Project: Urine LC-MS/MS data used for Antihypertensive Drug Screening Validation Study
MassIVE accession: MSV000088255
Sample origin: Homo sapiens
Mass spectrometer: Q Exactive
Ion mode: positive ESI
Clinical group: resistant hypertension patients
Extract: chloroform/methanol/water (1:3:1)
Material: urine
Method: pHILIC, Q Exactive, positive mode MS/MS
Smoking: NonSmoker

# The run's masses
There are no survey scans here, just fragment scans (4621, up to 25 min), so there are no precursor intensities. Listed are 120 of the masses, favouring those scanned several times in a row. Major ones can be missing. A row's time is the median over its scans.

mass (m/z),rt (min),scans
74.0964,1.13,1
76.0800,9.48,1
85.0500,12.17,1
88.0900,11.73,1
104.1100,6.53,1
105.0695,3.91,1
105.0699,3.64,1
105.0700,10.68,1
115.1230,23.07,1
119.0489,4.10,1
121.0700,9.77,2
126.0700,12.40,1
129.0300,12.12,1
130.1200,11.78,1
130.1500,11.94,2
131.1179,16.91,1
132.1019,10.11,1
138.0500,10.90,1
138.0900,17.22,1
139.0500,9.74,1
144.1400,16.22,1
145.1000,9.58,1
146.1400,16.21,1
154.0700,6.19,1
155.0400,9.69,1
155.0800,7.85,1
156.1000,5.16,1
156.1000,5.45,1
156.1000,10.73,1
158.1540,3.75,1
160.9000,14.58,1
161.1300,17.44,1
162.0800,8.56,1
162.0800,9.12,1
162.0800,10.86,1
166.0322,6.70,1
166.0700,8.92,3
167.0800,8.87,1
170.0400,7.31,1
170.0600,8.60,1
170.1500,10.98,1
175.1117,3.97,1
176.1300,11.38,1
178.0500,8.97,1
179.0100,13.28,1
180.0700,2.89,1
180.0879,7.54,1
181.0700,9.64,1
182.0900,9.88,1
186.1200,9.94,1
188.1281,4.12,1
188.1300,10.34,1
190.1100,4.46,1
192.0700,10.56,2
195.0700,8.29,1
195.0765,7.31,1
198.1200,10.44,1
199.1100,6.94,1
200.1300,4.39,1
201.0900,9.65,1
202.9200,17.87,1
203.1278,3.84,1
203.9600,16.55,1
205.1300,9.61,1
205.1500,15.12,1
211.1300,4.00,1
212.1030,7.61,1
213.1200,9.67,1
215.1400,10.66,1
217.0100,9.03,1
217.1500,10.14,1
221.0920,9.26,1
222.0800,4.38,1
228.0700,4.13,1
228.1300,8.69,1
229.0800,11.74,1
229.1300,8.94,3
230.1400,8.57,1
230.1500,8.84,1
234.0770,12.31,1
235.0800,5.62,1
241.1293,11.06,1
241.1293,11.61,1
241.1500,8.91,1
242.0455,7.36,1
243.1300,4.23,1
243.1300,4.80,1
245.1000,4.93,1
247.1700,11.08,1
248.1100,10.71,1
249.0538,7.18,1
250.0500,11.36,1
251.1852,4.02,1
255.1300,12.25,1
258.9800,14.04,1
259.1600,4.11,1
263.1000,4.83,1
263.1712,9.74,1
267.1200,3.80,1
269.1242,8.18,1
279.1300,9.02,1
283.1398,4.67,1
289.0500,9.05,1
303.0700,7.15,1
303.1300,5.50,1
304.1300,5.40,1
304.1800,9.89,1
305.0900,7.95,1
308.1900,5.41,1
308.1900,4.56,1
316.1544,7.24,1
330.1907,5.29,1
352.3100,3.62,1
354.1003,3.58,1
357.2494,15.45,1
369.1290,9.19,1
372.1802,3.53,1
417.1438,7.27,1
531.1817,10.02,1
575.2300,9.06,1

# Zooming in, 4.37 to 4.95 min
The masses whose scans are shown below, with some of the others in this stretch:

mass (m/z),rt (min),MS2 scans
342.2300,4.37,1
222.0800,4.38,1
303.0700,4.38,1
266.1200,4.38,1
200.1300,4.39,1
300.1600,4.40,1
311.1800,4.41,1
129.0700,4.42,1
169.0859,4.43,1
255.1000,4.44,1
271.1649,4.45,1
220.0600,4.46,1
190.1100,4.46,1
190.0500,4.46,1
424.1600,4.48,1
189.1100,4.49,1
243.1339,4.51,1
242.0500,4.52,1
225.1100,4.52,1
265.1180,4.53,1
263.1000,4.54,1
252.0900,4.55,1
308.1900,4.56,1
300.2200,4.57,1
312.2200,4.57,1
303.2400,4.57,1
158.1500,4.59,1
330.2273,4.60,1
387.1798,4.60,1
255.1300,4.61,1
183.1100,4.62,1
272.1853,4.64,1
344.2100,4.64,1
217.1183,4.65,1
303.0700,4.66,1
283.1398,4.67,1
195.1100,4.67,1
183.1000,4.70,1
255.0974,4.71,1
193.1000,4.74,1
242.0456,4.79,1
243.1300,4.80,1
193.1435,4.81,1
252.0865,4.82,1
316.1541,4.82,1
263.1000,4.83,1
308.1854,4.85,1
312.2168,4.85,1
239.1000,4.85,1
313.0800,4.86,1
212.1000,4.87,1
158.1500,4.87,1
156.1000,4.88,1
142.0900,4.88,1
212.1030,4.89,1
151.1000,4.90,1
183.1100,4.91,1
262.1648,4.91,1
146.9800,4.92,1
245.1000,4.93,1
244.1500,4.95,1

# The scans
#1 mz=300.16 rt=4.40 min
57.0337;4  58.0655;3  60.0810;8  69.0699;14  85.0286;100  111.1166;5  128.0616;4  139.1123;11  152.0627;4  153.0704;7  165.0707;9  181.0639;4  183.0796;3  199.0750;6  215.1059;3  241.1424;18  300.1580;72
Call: Fragments with one fitting formula: 153.0704 C12H9+, 139.1123 C9H15O+, 111.1166 C8H15+, 85.0286 C4H5O2+, 69.0699 C5H9+, 60.0810 C3H10N+. Commonly read as 85.0286 (the acylcarnitine marker), though other structures fit.

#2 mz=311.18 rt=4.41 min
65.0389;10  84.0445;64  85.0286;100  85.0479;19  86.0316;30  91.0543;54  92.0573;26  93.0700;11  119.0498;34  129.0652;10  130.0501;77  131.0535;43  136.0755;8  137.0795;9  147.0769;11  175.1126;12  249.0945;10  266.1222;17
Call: Fragments with one fitting formula: 147.0769 C5H11N2O3+, 136.0755 C8H10NO+, 93.0700 C7H9+, 91.0543 C7H7+, 85.0286 C4H5O2+, 84.0445 C4H6NO+, 65.0389 C5H5+. Commonly read as 91.0543 (benzyl or tropylium), 84.0445 (glutamate or glutamine fragment), though other structures fit.

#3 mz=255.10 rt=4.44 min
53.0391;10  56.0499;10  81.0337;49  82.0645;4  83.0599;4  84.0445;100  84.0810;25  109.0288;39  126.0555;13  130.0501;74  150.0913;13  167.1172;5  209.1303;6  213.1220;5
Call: Fragments with one fitting formula: 150.0913 C9H12NO+, 126.0555 C6H8NO2+, 109.0288 C6H5O2+, 84.0810 C5H10N+, 84.0445 C4H6NO+, 81.0337 C5H5O+, 56.0499 C3H6N+, 53.0391 C4H5+. Commonly read as 84.0810 (lysine or pipecolate immonium), 84.0445 (glutamate or glutamine fragment), though other structures fit.

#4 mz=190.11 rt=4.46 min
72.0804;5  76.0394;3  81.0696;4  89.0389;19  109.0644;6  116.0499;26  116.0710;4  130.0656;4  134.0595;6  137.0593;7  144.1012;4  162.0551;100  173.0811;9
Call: Fragments with one fitting formula: 116.0499 C8H6N+, 72.0804 C4H10N+.

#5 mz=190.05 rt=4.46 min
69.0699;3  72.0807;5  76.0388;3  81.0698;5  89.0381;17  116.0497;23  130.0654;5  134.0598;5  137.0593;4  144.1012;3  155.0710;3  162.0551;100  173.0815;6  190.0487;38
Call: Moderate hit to Kynurenic acid, O=C(O)c1cc(=O)c2ccccc2[nH]1; C10H7NO3 as [M+H]+. The formula is firmer than the structure. Belongs to Quinolines and derivatives.
Peak formulas, by exact mass:
89.0381 C7H5+
116.0497 C8H6N+ loss of C2H2O3
134.0598 C8H8NO+ loss of C2O2
162.0551 C9H8NO2+ loss of CO
190.0487 C10H8NO3+ (precursor)

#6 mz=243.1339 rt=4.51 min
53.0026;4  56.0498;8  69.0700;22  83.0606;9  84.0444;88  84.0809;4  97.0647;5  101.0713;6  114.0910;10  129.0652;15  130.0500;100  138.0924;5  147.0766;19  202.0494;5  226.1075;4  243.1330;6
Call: [M+H]+ of C11H18N2O4; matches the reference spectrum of CCCC=CC(=O)NC(CCC(N)=O)C(=O)O.
Peak formulas, by exact mass:
69.0700 C5H9+
83.0606 C4H7N2+
84.0444 C4H6NO+
97.0647 C6H9O+
101.0713 C4H9N2O+
114.0910 C6H12NO+
129.0652 C5H9N2O2+
130.0500 C5H8NO3+
147.0766 C5H11N2O3+ loss of C6H8O
226.1075 C11H16NO4+ loss of NH3
243.1330 C11H19N2O4+ (precursor)

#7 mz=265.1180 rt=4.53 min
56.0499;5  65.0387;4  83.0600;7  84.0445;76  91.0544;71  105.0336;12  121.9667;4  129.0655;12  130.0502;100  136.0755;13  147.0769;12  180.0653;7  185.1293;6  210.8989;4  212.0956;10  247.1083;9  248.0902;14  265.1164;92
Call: [M+H]+ of Phenylacetylglutamine (C13H16N2O4); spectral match. NC(=O)CCC(NC(=O)Cc1ccccc1)C(=O)O. Compound class: Organic acids and derivatives > Carboxylic acids and derivatives.
Peak formulas, by exact mass:
56.0499 C3H6N+
83.0600 C4H7N2+
84.0445 C4H6NO+
91.0544 C7H7+ benzyl/tropylium
129.0655 C5H9N2O2+
130.0502 C5H8NO3+
136.0755 C8H10NO+
147.0769 C5H11N2O3+
247.1083 C13H15N2O3+ loss of H2O
265.1164 C13H17N2O4+ (precursor)

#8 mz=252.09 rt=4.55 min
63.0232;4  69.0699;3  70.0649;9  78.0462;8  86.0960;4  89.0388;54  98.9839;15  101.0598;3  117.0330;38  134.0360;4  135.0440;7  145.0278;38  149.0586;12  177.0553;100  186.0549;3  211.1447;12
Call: Fragments with one fitting formula: 89.0388 C7H5+, 70.0649 C4H8N+.

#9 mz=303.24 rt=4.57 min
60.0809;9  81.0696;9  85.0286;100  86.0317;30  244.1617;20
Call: Fragments with one fitting formula: 85.0286 C4H5O2+, 81.0696 C6H9+, 60.0809 C3H10N+. Commonly read as 85.0286 (the acylcarnitine marker), though other structures fit.

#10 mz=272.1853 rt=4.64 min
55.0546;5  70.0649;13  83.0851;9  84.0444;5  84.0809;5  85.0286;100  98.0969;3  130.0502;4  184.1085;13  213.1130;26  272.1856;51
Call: Lipid: CAR 7:1 (C14H25NO4, [M+H]+). Double-bond position and branching are not determined.
Peak formulas, by exact mass:
55.0546 C4H7+
70.0649 C4H8N+
83.0851 C6H11+
84.0444 C4H6NO+
84.0809 C5H10N+
85.0286 C4H5O2+
130.0502 C5H8NO3+
213.1130 C11H17O4+ loss of C3H9N
272.1856 C14H26NO4+ (precursor)

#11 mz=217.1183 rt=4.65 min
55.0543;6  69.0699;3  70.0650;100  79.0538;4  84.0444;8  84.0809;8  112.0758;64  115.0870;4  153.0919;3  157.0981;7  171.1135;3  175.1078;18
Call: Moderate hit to 2,5-Bis(acetylamino)pentanoic acid, CC(=O)NCCCC(NC(C)=O)C(=O)O; C9H16N2O4 as [M+H]+. The formula is firmer than the structure. Compound class: Organic acids and derivatives / Carboxylic acids and derivatives.
Peak formulas, by exact mass:
70.0650 C4H8N+
84.0809 C5H10N+
112.0758 C6H10NO+
115.0870 C5H11N2O+
157.0981 C7H13N2O2+ loss of C2H4O2
171.1135 C8H15N2O2+ loss of CH2O2
175.1078 C7H15N2O3+ loss of C2H2O

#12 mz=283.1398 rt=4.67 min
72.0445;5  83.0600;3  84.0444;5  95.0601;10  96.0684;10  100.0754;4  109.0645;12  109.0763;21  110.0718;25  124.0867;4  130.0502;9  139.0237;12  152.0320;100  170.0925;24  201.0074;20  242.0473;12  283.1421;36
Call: Fragments with one fitting formula: 170.0925 C7H12N3O2+, 130.0502 C5H8NO3+, 109.0763 C6H9N2+, 109.0645 C7H9O+, 95.0601 C5H7N2+.

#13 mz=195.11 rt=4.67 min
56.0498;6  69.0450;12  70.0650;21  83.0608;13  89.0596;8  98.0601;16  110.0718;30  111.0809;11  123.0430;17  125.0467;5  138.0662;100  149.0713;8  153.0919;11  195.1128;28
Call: Fragments with one fitting formula: 138.0662 C6H8N3O+, 111.0809 C7H11O+, 98.0601 C5H8NO+, 89.0596 C4H9O2+, 83.0608 C4H7N2+, 70.0650 C4H8N+, 69.0450 C3H5N2+, 56.0498 C3H6N+. Commonly read as 70.0650 (proline immonium), though other structures fit.

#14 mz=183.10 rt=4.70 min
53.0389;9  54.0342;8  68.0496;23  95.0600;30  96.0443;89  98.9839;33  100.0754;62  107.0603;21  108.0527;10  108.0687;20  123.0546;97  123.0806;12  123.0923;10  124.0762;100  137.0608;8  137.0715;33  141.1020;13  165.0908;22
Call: Fragments with one fitting formula: 141.1020 C7H13N2O+, 137.0715 C7H9N2O+, 124.0762 C7H10NO+, 123.0923 C7H11N2+, 123.0806 C8H11O+, 107.0603 C6H7N2+, 53.0389 C4H5+.

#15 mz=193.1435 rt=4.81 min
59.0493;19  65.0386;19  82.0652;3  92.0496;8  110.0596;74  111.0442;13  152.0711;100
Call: Fragments with one fitting formula: 92.0496 C6H6N+, 59.0493 C3H7O+.

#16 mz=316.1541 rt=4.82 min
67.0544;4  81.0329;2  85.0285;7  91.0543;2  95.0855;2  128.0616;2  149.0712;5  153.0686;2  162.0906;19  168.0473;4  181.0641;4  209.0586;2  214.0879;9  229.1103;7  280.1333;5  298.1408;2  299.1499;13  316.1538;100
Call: Fragments with one fitting formula: 95.0855 C7H11+, 91.0543 C7H7+, 85.0285 C4H5O2+, 67.0544 C5H7+.

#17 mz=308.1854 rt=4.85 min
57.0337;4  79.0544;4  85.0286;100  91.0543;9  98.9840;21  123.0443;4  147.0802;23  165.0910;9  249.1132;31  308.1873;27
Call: Fragments with one fitting formula: 91.0543 C7H7+, 85.0286 C4H5O2+.

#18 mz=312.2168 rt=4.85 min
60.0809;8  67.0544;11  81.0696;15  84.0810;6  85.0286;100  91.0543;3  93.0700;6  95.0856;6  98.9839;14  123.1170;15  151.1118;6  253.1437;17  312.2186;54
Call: Fragments are those of a acylcarnitine. Mass fits CAR 10:2, C17H29NO4, as [M+H]+. Double-bond position and branching are not determined.
Peak formulas, by exact mass:
60.0809 C3H10N+
67.0544 C5H7+
81.0696 C6H9+
84.0810 C5H10N+
85.0286 C4H5O2+
93.0700 C7H9+
95.0856 C7H11+
123.1170 C9H15+
151.1118 C10H15O+
253.1437 C14H21O4+ loss of C3H9N
312.2186 C17H30NO4+ (precursor)

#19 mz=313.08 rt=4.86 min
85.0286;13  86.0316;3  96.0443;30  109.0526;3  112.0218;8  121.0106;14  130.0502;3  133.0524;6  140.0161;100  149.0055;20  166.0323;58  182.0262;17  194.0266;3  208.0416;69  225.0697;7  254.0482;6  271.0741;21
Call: Fragments with one fitting formula: 96.0443 C5H6NO+, 85.0286 C4H5O2+.

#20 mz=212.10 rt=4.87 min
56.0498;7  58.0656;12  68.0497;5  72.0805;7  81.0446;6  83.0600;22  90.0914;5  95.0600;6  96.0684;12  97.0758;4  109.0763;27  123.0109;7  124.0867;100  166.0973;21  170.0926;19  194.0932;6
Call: Fragments with one fitting formula: 170.0926 C7H12N3O2+, 90.0914 C4H12NO+, 83.0600 C4H7N2+, 72.0805 C4H10N+, 68.0497 C4H6N+, 58.0656 C3H8N+, 56.0498 C3H6N+.

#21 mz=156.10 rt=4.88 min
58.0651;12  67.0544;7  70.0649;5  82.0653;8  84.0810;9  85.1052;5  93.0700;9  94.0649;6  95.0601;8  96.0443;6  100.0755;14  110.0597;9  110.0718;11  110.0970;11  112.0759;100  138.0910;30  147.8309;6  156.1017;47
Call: Fragments with one fitting formula: 138.0910 C8H12NO+, 112.0759 C6H10NO+, 110.0597 C6H8NO+, 100.0755 C5H10NO+, 96.0443 C5H6NO+, 95.0601 C5H7N2+, 94.0649 C6H8N+, 84.0810 C5H10N+, 82.0653 C5H8N+, 70.0649 C4H8N+, 58.0651 C3H8N+.

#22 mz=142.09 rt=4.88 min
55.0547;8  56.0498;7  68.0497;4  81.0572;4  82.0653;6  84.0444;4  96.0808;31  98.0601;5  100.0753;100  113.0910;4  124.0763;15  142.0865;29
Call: Unknown.

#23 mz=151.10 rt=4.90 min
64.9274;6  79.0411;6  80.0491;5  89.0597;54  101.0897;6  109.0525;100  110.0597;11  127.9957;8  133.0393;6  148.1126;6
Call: Fragments with one fitting formula: 110.0597 C6H8NO+, 80.0491 C5H6N+.

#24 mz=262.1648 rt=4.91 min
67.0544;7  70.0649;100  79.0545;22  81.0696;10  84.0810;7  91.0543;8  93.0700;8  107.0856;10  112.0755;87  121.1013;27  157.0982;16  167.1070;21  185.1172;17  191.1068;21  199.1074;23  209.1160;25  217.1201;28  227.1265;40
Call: Fragments with one fitting formula: 112.0755 C6H10NO+, 84.0810 C5H10N+, 81.0696 C6H9+, 70.0649 C4H8N+, 67.0544 C5H7+. Commonly read as 70.0649 (proline immonium), though other structures fit.

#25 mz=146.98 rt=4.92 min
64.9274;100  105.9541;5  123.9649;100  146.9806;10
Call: Likely inorganic or metal-containing ion. Confidence 0.80.

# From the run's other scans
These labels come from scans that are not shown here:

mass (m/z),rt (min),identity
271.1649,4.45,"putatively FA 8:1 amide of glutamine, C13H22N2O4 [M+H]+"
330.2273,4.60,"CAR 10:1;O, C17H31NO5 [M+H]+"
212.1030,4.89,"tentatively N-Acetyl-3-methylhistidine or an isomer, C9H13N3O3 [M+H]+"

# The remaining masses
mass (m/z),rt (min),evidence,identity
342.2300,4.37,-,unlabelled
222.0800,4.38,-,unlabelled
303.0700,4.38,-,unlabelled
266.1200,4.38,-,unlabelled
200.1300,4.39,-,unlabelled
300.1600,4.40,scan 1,unlabelled
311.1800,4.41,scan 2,unlabelled
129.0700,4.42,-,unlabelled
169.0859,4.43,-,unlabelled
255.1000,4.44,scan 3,unlabelled
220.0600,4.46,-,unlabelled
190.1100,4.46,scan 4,unlabelled
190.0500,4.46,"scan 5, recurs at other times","tentatively Kynurenic acid or an isomer, C10H7NO3 [M+H]+ (perhaps background, or a peak's tail)"
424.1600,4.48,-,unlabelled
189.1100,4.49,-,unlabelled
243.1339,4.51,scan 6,"putatively CCCC=CC(=O)NC(CCC(N)=O)C(=O)O, C11H18N2O4 [M+H]+"
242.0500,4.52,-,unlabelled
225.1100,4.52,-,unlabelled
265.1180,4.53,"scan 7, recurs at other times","putatively Phenylacetylglutamine, C13H16N2O4 [M+H]+ (perhaps background, or a peak's tail)"
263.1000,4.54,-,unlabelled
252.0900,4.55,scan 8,unlabelled
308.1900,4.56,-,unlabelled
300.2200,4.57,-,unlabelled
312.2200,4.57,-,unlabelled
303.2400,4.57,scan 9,unlabelled
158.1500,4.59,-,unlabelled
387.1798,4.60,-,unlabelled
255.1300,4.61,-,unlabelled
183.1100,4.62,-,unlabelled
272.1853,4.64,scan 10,"CAR 7:1, C14H25NO4 [M+H]+"
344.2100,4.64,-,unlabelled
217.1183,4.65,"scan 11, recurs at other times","tentatively 2,5-Bis(acetylamino)pentanoic acid or an isomer, C9H16N2O4 [M+H]+ (perhaps background, or a peak's tail)"
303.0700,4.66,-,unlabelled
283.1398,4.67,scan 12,unlabelled
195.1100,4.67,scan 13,unlabelled
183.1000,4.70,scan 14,unlabelled
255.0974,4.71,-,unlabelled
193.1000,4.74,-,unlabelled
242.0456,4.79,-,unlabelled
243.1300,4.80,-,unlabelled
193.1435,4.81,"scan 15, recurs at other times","unlabelled (perhaps background, or a peak's tail)"
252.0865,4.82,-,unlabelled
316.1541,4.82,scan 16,unlabelled
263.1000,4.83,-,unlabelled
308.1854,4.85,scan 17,unlabelled
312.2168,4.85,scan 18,"CAR 10:2, C17H29NO4 [M+H]+"
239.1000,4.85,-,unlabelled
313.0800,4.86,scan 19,unlabelled
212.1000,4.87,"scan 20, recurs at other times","unlabelled (perhaps background, or a peak's tail)"
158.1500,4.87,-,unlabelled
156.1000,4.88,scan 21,unlabelled
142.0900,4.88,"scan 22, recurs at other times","unlabelled (perhaps background, or a peak's tail)"
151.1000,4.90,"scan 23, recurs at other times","unlabelled (perhaps background, or a peak's tail)"
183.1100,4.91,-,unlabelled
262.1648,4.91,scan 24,unlabelled
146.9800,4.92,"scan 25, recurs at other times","probably an inorganic or metal-containing ion (perhaps background, or a peak's tail)"
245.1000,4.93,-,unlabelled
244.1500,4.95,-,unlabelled